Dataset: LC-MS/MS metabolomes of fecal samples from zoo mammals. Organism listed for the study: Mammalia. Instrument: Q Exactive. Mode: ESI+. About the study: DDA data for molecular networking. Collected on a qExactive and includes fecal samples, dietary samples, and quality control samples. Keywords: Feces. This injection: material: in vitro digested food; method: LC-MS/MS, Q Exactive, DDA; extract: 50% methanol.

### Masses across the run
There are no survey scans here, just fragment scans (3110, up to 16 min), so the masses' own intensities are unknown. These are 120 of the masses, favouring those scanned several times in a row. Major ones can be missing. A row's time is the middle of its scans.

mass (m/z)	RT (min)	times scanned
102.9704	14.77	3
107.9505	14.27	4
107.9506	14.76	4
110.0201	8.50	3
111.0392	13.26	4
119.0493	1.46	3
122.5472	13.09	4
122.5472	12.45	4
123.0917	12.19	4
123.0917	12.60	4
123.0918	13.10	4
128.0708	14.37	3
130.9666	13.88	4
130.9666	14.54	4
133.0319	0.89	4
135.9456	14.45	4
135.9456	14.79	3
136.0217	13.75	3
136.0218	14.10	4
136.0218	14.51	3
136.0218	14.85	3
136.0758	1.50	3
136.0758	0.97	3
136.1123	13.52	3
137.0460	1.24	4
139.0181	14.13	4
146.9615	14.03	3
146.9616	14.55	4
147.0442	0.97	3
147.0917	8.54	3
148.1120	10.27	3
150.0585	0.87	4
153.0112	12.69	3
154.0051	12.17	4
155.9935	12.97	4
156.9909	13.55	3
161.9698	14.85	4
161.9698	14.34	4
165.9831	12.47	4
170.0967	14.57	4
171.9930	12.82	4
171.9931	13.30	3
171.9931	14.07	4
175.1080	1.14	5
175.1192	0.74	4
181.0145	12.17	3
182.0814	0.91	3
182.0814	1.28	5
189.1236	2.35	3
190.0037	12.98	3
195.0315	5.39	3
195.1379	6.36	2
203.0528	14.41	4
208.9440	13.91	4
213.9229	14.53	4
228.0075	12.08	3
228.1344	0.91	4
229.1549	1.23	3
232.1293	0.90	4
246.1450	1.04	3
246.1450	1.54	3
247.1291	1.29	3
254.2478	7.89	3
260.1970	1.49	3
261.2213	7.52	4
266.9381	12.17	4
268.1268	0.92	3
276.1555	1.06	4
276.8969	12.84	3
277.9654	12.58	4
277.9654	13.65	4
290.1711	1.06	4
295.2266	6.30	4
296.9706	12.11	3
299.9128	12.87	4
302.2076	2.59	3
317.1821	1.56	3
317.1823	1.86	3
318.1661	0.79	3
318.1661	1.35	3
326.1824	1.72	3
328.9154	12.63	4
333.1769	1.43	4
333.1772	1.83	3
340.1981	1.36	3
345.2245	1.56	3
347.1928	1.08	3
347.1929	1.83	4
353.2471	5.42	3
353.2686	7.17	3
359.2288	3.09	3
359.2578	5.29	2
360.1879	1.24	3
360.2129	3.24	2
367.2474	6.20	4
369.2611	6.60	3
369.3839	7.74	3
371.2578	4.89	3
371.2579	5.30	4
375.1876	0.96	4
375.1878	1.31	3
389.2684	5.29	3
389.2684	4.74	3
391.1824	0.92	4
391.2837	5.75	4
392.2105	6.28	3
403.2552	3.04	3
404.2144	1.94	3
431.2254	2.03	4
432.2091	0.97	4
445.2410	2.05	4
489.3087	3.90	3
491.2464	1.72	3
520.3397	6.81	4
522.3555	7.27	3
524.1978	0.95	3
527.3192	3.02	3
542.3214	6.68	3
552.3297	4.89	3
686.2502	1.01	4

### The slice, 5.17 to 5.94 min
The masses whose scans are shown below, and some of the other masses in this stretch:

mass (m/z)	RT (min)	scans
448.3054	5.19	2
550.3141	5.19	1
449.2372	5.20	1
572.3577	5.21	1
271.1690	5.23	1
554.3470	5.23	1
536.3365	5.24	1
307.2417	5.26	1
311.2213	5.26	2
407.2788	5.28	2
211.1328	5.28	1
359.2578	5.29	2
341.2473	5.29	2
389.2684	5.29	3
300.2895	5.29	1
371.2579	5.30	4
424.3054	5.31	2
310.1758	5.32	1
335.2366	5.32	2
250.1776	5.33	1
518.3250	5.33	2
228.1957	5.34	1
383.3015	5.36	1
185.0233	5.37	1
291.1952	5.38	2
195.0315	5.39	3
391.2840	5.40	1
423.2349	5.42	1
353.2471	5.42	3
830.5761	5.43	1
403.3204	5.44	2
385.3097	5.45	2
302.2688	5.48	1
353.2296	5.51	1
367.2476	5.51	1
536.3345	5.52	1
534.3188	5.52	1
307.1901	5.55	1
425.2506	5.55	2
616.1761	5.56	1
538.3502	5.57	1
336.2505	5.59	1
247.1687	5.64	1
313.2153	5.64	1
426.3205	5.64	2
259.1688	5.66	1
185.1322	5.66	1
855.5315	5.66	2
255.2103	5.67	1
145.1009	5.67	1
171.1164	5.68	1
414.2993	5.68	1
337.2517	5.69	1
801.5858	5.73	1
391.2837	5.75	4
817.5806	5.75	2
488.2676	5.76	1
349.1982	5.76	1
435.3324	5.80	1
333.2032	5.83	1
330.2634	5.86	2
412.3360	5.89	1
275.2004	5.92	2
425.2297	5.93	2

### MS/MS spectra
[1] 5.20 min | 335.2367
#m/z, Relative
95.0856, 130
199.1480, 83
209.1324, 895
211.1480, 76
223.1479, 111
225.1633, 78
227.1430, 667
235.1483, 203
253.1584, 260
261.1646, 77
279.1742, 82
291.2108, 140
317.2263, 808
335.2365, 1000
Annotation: Tentative composition C24H31O+. May be an in-source fragment. Confidence 0.85.
Peak formulas, by exact mass:
- 335.2365 C24H31O+ (precursor)
- 317.2263 C24H29+ (H2O lost)
- 291.2108 C22H27+ (C2H4O lost)
- 279.1742 C20H23O+ (C4H8 lost)
- 261.1646 C20H21+ (C4H10O lost)
- 253.1584 C18H21O+ (C6H10 lost)
- 235.1483 C18H19+ (C6H12O lost)
- 227.1430 C16H19O+ (C8H12 lost)
- 225.1633 C17H21+ (C7H10O lost)
- 223.1479 C17H19+ (C7H12O lost)
- 211.1480 C16H19+ (C8H12O lost)
- 209.1324 C16H17+ (C8H14O lost)
- 199.1480 C15H19+ (C9H12O lost)
- 95.0856 C7H11+

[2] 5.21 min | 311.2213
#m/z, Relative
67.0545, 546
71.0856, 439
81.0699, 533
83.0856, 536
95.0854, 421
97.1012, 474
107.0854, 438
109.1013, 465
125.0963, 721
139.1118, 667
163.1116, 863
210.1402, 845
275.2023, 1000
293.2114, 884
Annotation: Ion formula C18H31O4+; adduct and structure open. Confidence 1.00.
Peak formulas, by exact mass:
- 293.2114 C18H29O3+ (H2O lost)
- 210.1402 C16H18+•
- 163.1116 C11H15O+ (C7H16O3 lost)
- 139.1118 C9H15O+ (C9H16O3 lost)
- 125.0963 C8H13O+ (C10H18O3 lost)
- 109.1013 C8H13+
- 107.0854 C8H11+
- 97.1012 C7H13+
- 95.0854 C7H11+
- 83.0856 C6H11+
- 81.0699 C6H9+
- 71.0856 C5H11+
- 67.0545 C5H7+

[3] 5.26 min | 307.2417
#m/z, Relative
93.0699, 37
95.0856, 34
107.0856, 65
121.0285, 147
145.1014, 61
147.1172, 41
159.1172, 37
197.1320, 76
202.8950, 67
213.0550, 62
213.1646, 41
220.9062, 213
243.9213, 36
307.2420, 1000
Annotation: Low-mass fragments fit 159.1172 C12H15+, 147.1172 C11H15+, 145.1014 C11H13+, 107.0856 C8H11+, 95.0856 C7H11+, 93.0699 C7H9+.

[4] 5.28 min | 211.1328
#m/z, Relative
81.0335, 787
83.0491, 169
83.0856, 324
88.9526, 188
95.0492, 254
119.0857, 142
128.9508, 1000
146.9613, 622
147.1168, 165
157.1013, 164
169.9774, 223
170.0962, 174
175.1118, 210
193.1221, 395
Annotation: Likely formula C12H18O3 ([M+H]+, ion C12H19O3+). Confidence 0.92.
Candidates for C12H18O3 [M+H]+, with the chance of each:
- 2-furan-octanoic acid, O=C(O)CCCCCCCc1ccco1 0.29
- none of these 0.71
Peak formulas, by exact mass:
- 193.1221 C12H17O2+ (H2O lost)
- 175.1118 C12H15O+ (2 H2O lost)
- 157.1013 C12H13+ (3 H2O lost)
- 147.1168 C11H15+ (CH2O2 + H2O lost)
- 119.0857 C9H11+ (C3H8O3 lost)
- 95.0492 C6H7O+ (C6H12O2 lost)
- 83.0856 C6H11+ (C6H8O3 lost)
- 83.0491 C5H7O+ (C7H12O2 lost)
- 81.0335 C5H5O+ (C7H14O2 lost)

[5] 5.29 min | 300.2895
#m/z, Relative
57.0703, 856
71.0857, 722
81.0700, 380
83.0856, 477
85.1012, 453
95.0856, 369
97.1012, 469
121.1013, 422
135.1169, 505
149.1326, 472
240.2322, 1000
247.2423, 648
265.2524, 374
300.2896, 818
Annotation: Ion formula C18H38NO2+; adduct and structure open. Confidence 1.00.
Peak formulas, by exact mass:
- 300.2896 C18H38NO2+ (precursor)
- 265.2524 C18H33O+ (H2O + NH3 lost)
- 247.2423 C18H31+ (2 H2O + NH3 lost)
- 240.2322 C15H30NO+ (C3H8O lost)
- 149.1326 C11H17+
- 135.1169 C10H15+
- 121.1013 C9H13+
- 97.1012 C7H13+
- 95.0856 C7H11+
- 85.1012 C6H13+
- 83.0856 C6H11+
- 81.0700 C6H9+
- 71.0857 C5H11+
- 57.0703 C4H9+

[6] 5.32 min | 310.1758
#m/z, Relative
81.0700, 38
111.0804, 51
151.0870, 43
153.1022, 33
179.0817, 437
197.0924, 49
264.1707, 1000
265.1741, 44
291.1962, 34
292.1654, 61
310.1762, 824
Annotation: Likely formula C15H23N3O4 ([M+H]+, ion C15H24N3O4+). Confidence 0.73.
Peak formulas, by exact mass:
- 310.1762 C15H24N3O4+ (precursor)
- 292.1654 C15H22N3O3+ (H2O lost)
- 264.1707 C14H22N3O2+ (CH2O2 lost)
- 197.0924 C9H13N2O3+ (C6H11NO lost)
- 179.0817 C9H11N2O2+ (C6H13NO2 lost)
- 151.0870 C8H11N2O+ (C7H13NO3 lost)
- 111.0804 C7H11O+ (C8H13N3O3 lost)

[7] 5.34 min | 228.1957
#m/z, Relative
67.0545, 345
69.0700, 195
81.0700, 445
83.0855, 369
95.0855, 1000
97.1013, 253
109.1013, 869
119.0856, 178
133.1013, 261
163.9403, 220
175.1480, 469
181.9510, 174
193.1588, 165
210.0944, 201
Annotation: Ion formula C13H26NO2+; adduct and structure open. Confidence 1.00.
Peak formulas, by exact mass:
- 193.1588 C13H21O+ (H2O + NH3 lost)
- 175.1480 C13H19+ (2 H2O + NH3 lost)
- 133.1013 C10H13+
- 119.0856 C9H11+
- 109.1013 C8H13+ (C5H13NO2 lost)
- 97.1013 C7H13+ (C6H13NO2 lost)
- 95.0855 C7H11+ (C6H15NO2 lost)
- 83.0855 C6H11+ (C7H15NO2 lost)
- 81.0700 C6H9+ (C7H17NO2 lost)
- 69.0700 C5H9+ (C8H17NO2 lost)
- 67.0545 C5H7+ (C8H19NO2 lost)

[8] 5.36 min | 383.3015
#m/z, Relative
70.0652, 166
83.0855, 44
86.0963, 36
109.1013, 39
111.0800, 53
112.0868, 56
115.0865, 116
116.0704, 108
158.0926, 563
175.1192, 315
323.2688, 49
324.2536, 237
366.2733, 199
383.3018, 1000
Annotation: Likely formula C20H38N4O3 ([M+H]+, ion C20H39N4O3+). Confidence 0.97. Class: Carboxylic acids and derivatives.
Peak formulas, by exact mass:
- 383.3018 C20H39N4O3+ (precursor)
- 324.2536 C19H34NO3+ (CH5N3 lost)
- 323.2688 C19H35N2O2+ (CH4N2O lost)
- 175.1192 C6H15N4O2+
- 158.0926 C6H12N3O2+
- 116.0704 C5H10NO2+
- 115.0865 C5H11N2O+
- 112.0868 C5H10N3+
- 111.0800 C7H11O+
- 109.1013 C8H13+
- 86.0963 C5H12N+
- 83.0855 C6H11+
- 70.0652 C4H8N+

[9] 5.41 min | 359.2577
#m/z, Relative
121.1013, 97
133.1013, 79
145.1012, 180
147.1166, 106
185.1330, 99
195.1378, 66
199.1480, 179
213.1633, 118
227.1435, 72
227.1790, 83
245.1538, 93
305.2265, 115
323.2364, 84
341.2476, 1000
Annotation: Ion formula C23H35O3+; adduct and structure open. Confidence 1.00.
Peak formulas, by exact mass:
- 341.2476 C23H33O2+ (H2O lost)
- 323.2364 C23H31O+ (2 H2O lost)
- 305.2265 C23H29+ (3 H2O lost)
- 245.1538 C16H21O2+ (C7H14O lost)
- 227.1790 C17H23+ (C6H12O3 lost)
- 227.1435 C16H19O+ (C7H16O2 lost)
- 213.1633 C16H21+ (C7H14O3 lost)
- 199.1480 C15H19+ (C8H16O3 lost)
- 195.1378 C12H19O2+ (C11H16O lost)
- 185.1330 C14H17+ (C9H18O3 lost)
- 147.1166 C11H15+
- 145.1012 C11H13+
- 133.1013 C10H13+
- 121.1013 C9H13+

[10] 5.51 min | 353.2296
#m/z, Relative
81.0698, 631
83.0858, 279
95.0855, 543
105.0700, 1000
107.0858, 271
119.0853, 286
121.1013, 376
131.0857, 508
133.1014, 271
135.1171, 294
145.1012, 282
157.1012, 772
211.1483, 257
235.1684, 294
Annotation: Tentative composition C18H34NaO5+. This ion alone may not settle the call. Confidence 0.52.
Peak formulas, by exact mass:
- 235.1684 C15H23O2+
- 211.1483 C16H19+
- 157.1012 C12H13+
- 145.1012 C11H13+
- 135.1171 C10H15+
- 133.1014 C10H13+
- 131.0857 C10H11+
- 121.1013 C9H13+
- 119.0853 C9H11+
- 107.0858 C8H11+
- 105.0700 C8H9+
- 95.0855 C7H11+
- 83.0858 C6H11+
- 81.0698 C6H9+

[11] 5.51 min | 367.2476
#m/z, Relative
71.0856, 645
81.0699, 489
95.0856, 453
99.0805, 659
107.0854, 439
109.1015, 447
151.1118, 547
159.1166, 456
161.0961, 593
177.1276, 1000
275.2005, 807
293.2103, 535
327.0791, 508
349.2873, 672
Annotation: Ion formula C21H35O5+; adduct and structure open. Confidence 1.00.
Peak formulas, by exact mass:
- 293.2103 C18H29O3+ (C3H6O2 lost)
- 275.2005 C18H27O2+ (C3H8O3 lost)
- 177.1276 C12H17O+ (C9H18O4 lost)
- 161.0961 C11H13O+
- 159.1166 C12H15+
- 151.1118 C10H15O+
- 109.1015 C8H13+
- 107.0854 C8H11+
- 99.0805 C6H11O+
- 95.0856 C7H11+
- 81.0699 C6H9+
- 71.0856 C5H11+

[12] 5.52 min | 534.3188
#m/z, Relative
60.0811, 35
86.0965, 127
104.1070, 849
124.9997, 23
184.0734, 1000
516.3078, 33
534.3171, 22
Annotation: Probably PC 18:2, C26H48NO8P, as [M+H]+. Confidence 0.88.
Peak formulas, by exact mass:
- 534.3171 C26H49NO8P+ (precursor)
- 184.0734 C5H15NO4P+
- 104.1070 C5H14NO+
- 86.0965 C5H12N+

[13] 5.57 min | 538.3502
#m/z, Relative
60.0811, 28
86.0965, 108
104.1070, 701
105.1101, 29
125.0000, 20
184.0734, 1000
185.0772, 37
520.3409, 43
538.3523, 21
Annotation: Lipid LPC 18:1;O (C26H52NO8P, [M+H]+); chains and positions are not fixed. Confidence 0.91.
Peak formulas, by exact mass:
- 538.3523 C26H53NO8P+ (precursor)
- 520.3409 C26H51NO7P+ (H2O lost)
- 184.0734 C5H15NO4P+
- 104.1070 C5H14NO+
- 86.0965 C5H12N+

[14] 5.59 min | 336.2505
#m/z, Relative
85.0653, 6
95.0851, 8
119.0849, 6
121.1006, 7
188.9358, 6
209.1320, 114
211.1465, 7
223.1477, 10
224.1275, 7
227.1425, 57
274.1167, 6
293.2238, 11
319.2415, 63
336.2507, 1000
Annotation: Tentative composition C18H35NNaO3+. This ion alone may not settle the call.

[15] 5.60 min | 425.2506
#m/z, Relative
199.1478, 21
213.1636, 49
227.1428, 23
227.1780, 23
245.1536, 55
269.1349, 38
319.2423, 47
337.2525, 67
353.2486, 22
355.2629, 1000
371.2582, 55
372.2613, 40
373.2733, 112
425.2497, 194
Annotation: Candidate ion formulas, none certain: C27H37O2S+ 0.62. Under C27H37O2S+: fragment formulas: 355.2629 C24H35O2+, 337.2525 C24H33O+, 319.2423 C24H31+, 245.1536 C16H21O2+, 213.1636 C16H21+.

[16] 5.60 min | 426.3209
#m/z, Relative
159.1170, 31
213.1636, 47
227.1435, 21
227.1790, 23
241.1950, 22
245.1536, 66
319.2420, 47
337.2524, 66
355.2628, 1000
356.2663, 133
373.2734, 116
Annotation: Putatively cholic acid (C24H40O5, [M+NH4]+): CC(CCC(=O)O)C1CCC2C3C(O)CC4CC(O)CCC4(C)C3CC(O)C12C.
Peak formulas, by exact mass:
- 373.2734 C24H37O3+ (2 H2O + NH3 lost)
- 355.2628 C24H35O2+
- 337.2524 C24H33O+
- 227.1790 C17H23+
- 213.1636 C16H21+
- 159.1170 C12H15+

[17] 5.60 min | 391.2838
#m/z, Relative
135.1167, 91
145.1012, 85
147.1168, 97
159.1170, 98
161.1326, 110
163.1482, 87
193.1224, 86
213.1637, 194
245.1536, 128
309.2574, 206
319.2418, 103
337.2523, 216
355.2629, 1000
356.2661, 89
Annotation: Neutral formula C24H40O5 ([M+H-H2O]+); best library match cholic acid, SMILES CC(CCC(=O)O)C1CCC2C3C(O)CC4CC(O)CCC4(C)C3CC(O)C12C. Could also be 6a,12a-Dihydroxylithocholic acid (CC(CCC(=O)O)C1CCC2C3CC(O)C4CC(O)CCC4(C)C3CC(O)C12C).
Peak formulas, by exact mass:
- 355.2629 C24H35O2+ (2 H2O lost)
- 337.2523 C24H33O+ (3 H2O lost)
- 319.2418 C24H31+
- 309.2574 C23H33+
- 245.1536 C16H21O2+ (C8H18O2 lost)
- 213.1637 C16H21+ (C8H18O4 lost)
- 193.1224 C12H17O2+ (C12H22O2 lost)
- 163.1482 C12H19+
- 161.1326 C12H17+
- 159.1170 C12H15+
- 147.1168 C11H15+
- 145.1012 C11H13+
- 135.1167 C10H15+

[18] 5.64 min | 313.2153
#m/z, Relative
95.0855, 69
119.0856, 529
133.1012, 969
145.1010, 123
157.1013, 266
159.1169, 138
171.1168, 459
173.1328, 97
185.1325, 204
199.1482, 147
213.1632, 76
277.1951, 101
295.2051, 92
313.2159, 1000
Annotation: Tentative composition C21H29O2+. Confidence 0.81.
Peak formulas, by exact mass:
- 313.2159 C21H29O2+ (precursor)
- 295.2051 C21H27O+ (H2O lost)
- 277.1951 C21H25+ (2 H2O lost)
- 213.1632 C16H21+ (C5H8O2 lost)
- 199.1482 C15H19+ (C6H10O2 lost)
- 185.1325 C14H17+ (C7H12O2 lost)
- 173.1328 C13H17+ (C8H12O2 lost)
- 171.1168 C13H15+ (C8H14O2 lost)
- 159.1169 C12H15+ (C9H14O2 lost)
- 157.1013 C12H13+ (C9H16O2 lost)
- 145.1010 C11H13+ (C10H16O2 lost)
- 133.1012 C10H13+ (C11H16O2 lost)
- 119.0856 C9H11+ (C12H18O2 lost)
- 95.0855 C7H11+

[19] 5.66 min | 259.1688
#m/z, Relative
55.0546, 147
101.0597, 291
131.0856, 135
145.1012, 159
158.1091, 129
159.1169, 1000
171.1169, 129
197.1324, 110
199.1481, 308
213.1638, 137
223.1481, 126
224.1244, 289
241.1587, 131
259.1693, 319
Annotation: Ion formula C17H23O2+; adduct and structure open. Confidence 0.99.
Peak formulas, by exact mass:
- 259.1693 C17H23O2+ (precursor)
- 241.1587 C17H21O+ (H2O lost)
- 223.1481 C17H19+ (2 H2O lost)
- 213.1638 C16H21+ (CH2O2 lost)
- 199.1481 C15H19+ (C2H4O2 lost)
- 197.1324 C15H17+ (C2H6O2 lost)
- 171.1169 C13H15+ (C4H8O2 lost)
- 159.1169 C12H15+ (C5H8O2 lost)
- 158.1091 C12H14+•
- 145.1012 C11H13+ (C6H10O2 lost)
- 131.0856 C10H11+ (C7H12O2 lost)
- 101.0597 C5H9O2+ (C12H14 lost)
- 55.0546 C4H7+

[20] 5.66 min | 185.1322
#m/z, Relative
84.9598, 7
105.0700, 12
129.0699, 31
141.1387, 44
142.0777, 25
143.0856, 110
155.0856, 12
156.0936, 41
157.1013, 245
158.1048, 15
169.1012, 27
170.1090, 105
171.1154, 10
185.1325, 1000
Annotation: Ion formula C14H17+; adduct and structure open. Confidence 1.00.
Peak formulas, by exact mass:
- 185.1325 C14H17+ (precursor)
- 170.1090 C13H14+•
- 169.1012 C13H13+ (CH4 lost)
- 157.1013 C12H13+ (C2H4 lost)
- 156.0936 C12H12+•
- 155.0856 C12H11+ (C2H6 lost)
- 143.0856 C11H11+ (C3H6 lost)
- 142.0777 C11H10+•
- 129.0699 C10H9+ (C4H8 lost)
- 105.0700 C8H9+ (C6H8 lost)

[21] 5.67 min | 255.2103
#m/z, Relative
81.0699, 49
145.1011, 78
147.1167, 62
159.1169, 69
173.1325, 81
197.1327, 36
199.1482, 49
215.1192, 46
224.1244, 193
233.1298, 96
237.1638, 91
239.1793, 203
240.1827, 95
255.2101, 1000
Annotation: Tentative composition C19H27+. Confidence 0.56.
Candidates, with the chance of each:
- CC12CCCC1C1=CC=C3C=CCCC3(C)C1CC2 as [M+H]+ 0.13
- Androsterone, CC12CCC3C(CCC4CC(O)CCC43C)C1CCC2=O as [M+H-2H2O]+ 0.04
- none of these 0.83
Peak formulas, by exact mass:
- 255.2101 C19H27+ (precursor)
- 239.1793 C18H23+ (CH4 lost)
- 199.1482 C15H19+ (C4H8 lost)
- 197.1327 C15H17+ (C4H10 lost)
- 173.1325 C13H17+ (C6H10 lost)
- 159.1169 C12H15+ (C7H12 lost)
- 147.1167 C11H15+ (C8H12 lost)
- 145.1011 C11H13+ (C8H14 lost)
- 81.0699 C6H9+ (C13H18 lost)

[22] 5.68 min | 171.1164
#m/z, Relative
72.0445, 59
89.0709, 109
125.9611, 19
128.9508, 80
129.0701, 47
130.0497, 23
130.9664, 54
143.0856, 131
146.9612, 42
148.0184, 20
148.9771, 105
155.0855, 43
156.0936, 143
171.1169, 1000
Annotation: Tentative composition C13H15+. May be an in-source fragment.

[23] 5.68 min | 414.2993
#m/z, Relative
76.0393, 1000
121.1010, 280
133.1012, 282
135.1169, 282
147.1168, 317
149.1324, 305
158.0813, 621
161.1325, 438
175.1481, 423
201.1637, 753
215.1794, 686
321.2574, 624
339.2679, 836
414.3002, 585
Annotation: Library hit: Glycoursodeoxycholic acid; C26H43NO5; [M+H-2H2O]+; O=C(CCC(C)C1CCC2C3C(O)CC4CC(O)CCC4(C)C3CCC12C)NCC(=O)O.
Peak formulas, by exact mass:
- 414.3002 C26H40NO3+ (precursor)
- 339.2679 C24H35O+ (C2H5NO2 lost)
- 321.2574 C24H33+ (C2H7NO3 lost)
- 215.1794 C16H23+ (C10H17NO3 lost)
- 201.1637 C15H21+
- 175.1481 C13H19+
- 161.1325 C12H17+
- 158.0813 C7H12NO3+
- 149.1324 C11H17+
- 147.1168 C11H15+
- 135.1169 C10H15+
- 133.1012 C10H13+
- 121.1010 C9H13+
- 76.0393 C2H6NO2+

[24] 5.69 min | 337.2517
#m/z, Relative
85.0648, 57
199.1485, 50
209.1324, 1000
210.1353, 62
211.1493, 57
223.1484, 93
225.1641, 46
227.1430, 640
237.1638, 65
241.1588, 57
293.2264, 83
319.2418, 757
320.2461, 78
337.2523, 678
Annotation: Tentative composition C24H33O+. May be an in-source fragment. Confidence 0.84.
Peak formulas, by exact mass:
- 337.2523 C24H33O+ (precursor)
- 319.2418 C24H31+ (H2O lost)
- 293.2264 C22H29+ (C2H4O lost)
- 241.1588 C17H21O+ (C7H12 lost)
- 237.1638 C18H21+ (C6H12O lost)
- 227.1430 C16H19O+ (C8H14 lost)
- 225.1641 C17H21+ (C7H12O lost)
- 223.1484 C17H19+ (C7H14O lost)
- 209.1324 C16H17+ (C8H16O lost)
- 199.1485 C15H19+ (C9H14O lost)
- 85.0648 C5H9O+

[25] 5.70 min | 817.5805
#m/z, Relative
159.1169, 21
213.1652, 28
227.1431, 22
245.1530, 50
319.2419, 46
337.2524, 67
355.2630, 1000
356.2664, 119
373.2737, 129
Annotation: Appears at about the same time as scan 17, and together they fit one molecule, C24H40O5, as [M+H-H2O]+ there and [2M+H]+ here. The ion is then C48H81O10+.
Peak formulas, by exact mass:
- 373.2737 C24H37O3+
- 355.2630 C24H35O2+
- 337.2524 C24H33O+
- 319.2419 C24H31+
- 245.1530 C16H21O2+

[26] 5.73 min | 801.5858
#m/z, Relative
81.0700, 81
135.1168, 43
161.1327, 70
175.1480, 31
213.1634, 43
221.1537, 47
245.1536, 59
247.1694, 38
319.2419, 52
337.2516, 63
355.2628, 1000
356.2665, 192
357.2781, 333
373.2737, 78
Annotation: Low-mass fragments fit 161.1327 C12H17+, 81.0700 C6H9+.

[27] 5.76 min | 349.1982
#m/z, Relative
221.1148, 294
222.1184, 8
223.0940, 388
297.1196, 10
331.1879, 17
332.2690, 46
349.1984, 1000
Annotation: Likely formula C18H30O5 ([M+Na]+, ion C18H30NaO5+). Confidence 0.83.
Peak formulas, by exact mass:
- 349.1984 C18H30NaO5+ (precursor)
- 331.1879 C18H28NaO4+ (H2O lost)
- 223.0940 C10H16NaO4+ (C8H14O lost)
- 221.1148 C11H18NaO3+ (C7H12O2 lost)

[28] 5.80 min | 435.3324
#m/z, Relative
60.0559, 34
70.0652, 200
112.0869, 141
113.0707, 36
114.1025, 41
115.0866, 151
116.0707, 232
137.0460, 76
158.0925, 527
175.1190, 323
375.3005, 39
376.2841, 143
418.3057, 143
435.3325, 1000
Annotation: Likely formula C24H42N4O3 ([M+H]+, ion C24H43N4O3+). Confidence 0.97.
Peak formulas, by exact mass:
- 435.3325 C24H43N4O3+ (precursor)
- 418.3057 C24H40N3O3+ (NH3 lost)
- 376.2841 C23H38NO3+ (CH5N3 lost)
- 375.3005 C23H39N2O2+ (CH4N2O lost)
- 175.1190 C6H15N4O2+
- 158.0925 C6H12N3O2+
- 137.0460 C5H5N4O+
- 116.0707 C5H10NO2+
- 115.0866 C5H11N2O+
- 114.1025 C5H12N3+
- 113.0707 C5H9N2O+
- 112.0869 C5H10N3+
- 70.0652 C4H8N+

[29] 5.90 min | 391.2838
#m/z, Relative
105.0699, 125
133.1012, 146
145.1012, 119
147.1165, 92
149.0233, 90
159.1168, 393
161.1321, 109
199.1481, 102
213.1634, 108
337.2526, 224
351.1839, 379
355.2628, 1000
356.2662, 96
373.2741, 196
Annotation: Likely formula C24H38O4 ([M+H]+, ion C24H39O4+). Confidence 0.79.
Candidates for C24H38O4 [M+H]+, with the chance of each:
- 3beta,6beta-Dihydroxychol-4-en-24-oic Acid, CC(CCC(=O)O)C1CCC2C3CC(O)C4=CC(O)CCC4(C)C3CCC12C 0.06
- 3beta,7beta-Dihydroxychol-5-en-24-oic Acid, CC(CCC(=O)O)C1CCC2C3C(O)C=C4CC(O)CCC4(C)C3CCC12C 0.06
- none of these 0.88
Peak formulas, by exact mass:
- 373.2741 C24H37O3+ (H2O lost)
- 355.2628 C24H35O2+ (2 H2O lost)
- 337.2526 C24H33O+ (3 H2O lost)
- 213.1634 C16H21+ (C8H18O4 lost)
- 199.1481 C15H19+ (C9H20O4 lost)
- 161.1321 C12H17+
- 159.1168 C12H15+
- 149.0233 C8H5O3+
- 147.1165 C11H15+
- 145.1012 C11H13+
- 133.1012 C10H13+
- 105.0699 C8H9+

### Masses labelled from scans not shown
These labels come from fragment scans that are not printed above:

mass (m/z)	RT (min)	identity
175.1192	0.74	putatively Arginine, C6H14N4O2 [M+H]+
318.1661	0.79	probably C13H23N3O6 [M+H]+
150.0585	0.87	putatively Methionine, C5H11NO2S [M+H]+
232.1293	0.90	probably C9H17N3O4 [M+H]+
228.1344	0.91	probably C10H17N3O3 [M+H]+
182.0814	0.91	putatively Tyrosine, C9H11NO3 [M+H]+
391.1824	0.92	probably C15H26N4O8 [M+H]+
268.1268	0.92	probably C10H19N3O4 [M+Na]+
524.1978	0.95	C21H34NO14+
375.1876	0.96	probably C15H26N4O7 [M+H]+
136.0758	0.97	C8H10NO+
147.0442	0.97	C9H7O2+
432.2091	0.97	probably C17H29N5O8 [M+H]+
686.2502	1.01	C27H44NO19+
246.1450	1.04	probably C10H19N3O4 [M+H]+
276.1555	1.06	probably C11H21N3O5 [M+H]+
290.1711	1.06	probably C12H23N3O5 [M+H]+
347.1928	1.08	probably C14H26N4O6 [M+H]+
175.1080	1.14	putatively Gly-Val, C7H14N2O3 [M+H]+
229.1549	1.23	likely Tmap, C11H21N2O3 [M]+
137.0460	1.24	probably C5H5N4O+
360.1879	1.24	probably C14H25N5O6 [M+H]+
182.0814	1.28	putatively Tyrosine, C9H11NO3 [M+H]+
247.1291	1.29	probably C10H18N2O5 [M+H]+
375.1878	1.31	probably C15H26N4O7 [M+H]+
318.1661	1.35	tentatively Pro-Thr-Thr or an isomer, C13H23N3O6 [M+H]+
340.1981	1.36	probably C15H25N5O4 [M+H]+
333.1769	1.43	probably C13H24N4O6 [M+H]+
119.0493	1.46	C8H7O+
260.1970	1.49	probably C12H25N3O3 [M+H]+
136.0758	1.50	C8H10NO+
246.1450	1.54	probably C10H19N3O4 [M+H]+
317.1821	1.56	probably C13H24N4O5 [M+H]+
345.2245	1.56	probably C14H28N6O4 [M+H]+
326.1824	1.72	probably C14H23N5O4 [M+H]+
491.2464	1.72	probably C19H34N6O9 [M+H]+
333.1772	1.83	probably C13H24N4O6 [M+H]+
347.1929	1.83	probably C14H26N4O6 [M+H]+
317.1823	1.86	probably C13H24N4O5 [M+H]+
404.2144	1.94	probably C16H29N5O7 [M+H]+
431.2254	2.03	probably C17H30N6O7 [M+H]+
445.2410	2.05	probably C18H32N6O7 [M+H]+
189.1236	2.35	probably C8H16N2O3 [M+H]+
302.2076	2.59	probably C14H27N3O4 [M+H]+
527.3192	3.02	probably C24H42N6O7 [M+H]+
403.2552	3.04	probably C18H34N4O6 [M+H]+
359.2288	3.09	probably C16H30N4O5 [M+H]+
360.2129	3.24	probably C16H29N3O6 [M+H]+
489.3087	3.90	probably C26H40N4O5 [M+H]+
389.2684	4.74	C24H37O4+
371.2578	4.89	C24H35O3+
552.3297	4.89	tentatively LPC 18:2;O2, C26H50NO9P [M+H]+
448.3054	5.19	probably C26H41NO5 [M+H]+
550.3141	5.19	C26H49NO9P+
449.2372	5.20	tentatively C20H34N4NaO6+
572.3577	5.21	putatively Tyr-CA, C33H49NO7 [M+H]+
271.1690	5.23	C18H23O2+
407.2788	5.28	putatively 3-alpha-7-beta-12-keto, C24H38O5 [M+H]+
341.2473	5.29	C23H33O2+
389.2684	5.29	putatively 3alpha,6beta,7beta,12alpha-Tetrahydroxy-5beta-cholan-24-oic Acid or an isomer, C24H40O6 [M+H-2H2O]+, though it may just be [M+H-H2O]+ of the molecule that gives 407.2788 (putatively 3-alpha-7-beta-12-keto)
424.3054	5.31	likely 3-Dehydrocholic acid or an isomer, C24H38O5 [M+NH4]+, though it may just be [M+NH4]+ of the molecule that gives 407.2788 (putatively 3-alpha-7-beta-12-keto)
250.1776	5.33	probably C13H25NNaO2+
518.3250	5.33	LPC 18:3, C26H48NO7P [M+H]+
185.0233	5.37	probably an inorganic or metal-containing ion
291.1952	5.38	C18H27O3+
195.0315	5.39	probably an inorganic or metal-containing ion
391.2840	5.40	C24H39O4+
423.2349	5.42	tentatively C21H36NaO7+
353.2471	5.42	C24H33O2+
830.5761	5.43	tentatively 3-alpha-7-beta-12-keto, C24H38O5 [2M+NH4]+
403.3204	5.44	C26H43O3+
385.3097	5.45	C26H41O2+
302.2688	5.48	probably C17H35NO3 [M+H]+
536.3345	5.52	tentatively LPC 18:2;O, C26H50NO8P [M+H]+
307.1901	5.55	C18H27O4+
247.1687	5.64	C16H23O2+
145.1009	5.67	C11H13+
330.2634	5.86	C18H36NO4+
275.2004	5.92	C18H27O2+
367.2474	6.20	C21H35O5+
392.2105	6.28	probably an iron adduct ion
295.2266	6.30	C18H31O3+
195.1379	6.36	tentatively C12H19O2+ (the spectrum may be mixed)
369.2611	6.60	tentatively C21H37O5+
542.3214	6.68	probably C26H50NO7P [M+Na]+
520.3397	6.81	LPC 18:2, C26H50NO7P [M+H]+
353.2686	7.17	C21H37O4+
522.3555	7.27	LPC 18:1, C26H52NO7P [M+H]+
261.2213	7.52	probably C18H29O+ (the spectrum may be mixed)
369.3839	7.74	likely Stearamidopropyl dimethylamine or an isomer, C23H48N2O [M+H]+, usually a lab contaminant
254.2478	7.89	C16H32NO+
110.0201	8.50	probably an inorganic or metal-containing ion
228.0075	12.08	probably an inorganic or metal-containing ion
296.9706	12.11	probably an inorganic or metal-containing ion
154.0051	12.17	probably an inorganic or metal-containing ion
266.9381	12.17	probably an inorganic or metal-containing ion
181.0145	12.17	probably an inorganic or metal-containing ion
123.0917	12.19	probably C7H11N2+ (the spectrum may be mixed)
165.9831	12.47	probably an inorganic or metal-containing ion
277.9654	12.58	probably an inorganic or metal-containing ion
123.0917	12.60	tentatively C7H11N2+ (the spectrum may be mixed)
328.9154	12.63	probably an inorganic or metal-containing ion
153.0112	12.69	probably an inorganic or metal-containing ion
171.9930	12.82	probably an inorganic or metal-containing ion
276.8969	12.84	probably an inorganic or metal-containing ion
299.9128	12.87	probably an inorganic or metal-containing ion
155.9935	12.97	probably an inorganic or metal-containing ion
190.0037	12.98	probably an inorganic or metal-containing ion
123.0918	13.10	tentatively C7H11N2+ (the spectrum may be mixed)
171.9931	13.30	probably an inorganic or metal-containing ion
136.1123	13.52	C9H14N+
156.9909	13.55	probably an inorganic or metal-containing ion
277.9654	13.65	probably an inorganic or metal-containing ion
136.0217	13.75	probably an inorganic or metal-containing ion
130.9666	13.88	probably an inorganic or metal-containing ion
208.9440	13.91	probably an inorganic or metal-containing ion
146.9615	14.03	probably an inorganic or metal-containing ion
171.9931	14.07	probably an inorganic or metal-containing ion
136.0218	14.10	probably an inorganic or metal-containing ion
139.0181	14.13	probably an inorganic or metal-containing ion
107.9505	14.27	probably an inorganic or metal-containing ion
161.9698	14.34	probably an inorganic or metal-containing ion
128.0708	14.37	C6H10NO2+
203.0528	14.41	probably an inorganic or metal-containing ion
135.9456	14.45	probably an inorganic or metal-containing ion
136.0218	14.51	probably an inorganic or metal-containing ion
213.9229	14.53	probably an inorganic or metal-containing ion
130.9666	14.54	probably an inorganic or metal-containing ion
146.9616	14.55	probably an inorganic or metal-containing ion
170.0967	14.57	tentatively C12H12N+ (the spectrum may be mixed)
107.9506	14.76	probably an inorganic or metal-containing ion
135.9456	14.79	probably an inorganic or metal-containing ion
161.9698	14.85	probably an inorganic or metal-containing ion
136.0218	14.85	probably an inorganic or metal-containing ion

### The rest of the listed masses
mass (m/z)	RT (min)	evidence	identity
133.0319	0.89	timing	probably [M+H-NH3]+ of the molecule that gives 150.0585 (putatively Methionine)
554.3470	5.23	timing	probably [M+H-H2O]+ of the molecule that gives 572.3577 (putatively Tyr-CA)
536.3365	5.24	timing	probably [M+H-2H2O]+ of the molecule that gives 572.3577 (putatively Tyr-CA)
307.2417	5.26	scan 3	unknown
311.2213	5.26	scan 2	C18H31O4+
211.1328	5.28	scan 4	probably C12H18O3 [M+H]+
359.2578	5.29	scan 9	C23H35O3+
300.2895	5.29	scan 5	C18H38NO2+
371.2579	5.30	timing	probably [M+H-2H2O]+ of the molecule that gives 407.2788 (putatively 3-alpha-7-beta-12-keto)
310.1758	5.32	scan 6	probably C15H23N3O4 [M+H]+
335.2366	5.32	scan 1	tentatively C24H31O+
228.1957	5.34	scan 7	C13H26NO2+
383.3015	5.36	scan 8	probably C20H38N4O3 [M+H]+
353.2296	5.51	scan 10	tentatively C18H34NaO5+
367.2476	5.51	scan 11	C21H35O5+
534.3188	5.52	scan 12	likely PC 18:2, C26H48NO8P [M+H]+
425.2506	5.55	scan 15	unknown
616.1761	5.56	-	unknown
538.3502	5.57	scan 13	LPC 18:1;O, C26H52NO8P [M+H]+
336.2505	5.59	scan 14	tentatively C18H35NNaO3+
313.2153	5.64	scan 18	tentatively C21H29O2+
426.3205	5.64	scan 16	putatively cholic acid, C24H40O5 [M+NH4]+
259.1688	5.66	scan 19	C17H23O2+
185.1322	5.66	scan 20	C14H17+
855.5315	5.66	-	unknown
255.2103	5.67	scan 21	tentatively C19H27+
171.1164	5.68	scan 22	tentatively C13H15+
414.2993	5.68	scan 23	putatively Glycoursodeoxycholic acid, C26H43NO5 [M+H-2H2O]+
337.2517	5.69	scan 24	tentatively C24H33O+
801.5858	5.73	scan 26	unknown
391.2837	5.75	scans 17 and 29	putatively cholic acid or an isomer, C24H40O5 [M+H-H2O]+
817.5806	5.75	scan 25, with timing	probably [2M+H]+ of the molecule that gives 391.2837 (putatively cholic acid or an isomer)
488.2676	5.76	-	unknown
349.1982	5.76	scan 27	probably C18H30O5 [M+Na]+
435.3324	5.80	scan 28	probably C24H42N4O3 [M+H]+
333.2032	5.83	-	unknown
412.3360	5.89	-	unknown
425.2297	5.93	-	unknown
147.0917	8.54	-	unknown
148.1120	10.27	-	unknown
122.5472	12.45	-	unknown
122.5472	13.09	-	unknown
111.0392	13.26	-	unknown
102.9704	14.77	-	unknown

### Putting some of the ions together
- At 0.87 min, 2 masses probably come from one molecule, putatively Methionine (C5H11NO2S): 150.0585 [M+H]+ and 133.0319 [M+H-NH3]+.
- At 5.21 min, 3 masses probably come from one molecule, putatively Tyr-CA (C33H49NO7): 572.3577 [M+H]+, 554.3470 [M+H-H2O]+ and 536.3365 [M+H-2H2O]+.
- At 5.28 min, 2 masses probably come from one molecule, putatively 3-alpha-7-beta-12-keto (C24H38O5): 407.2788 [M+H]+ and 371.2579 [M+H-2H2O]+.
- At 5.75 min, 2 masses probably come from one molecule, putatively cholic acid or an isomer (C24H40O5): 391.2837 [M+H-H2O]+ and 817.5806 [2M+H]+.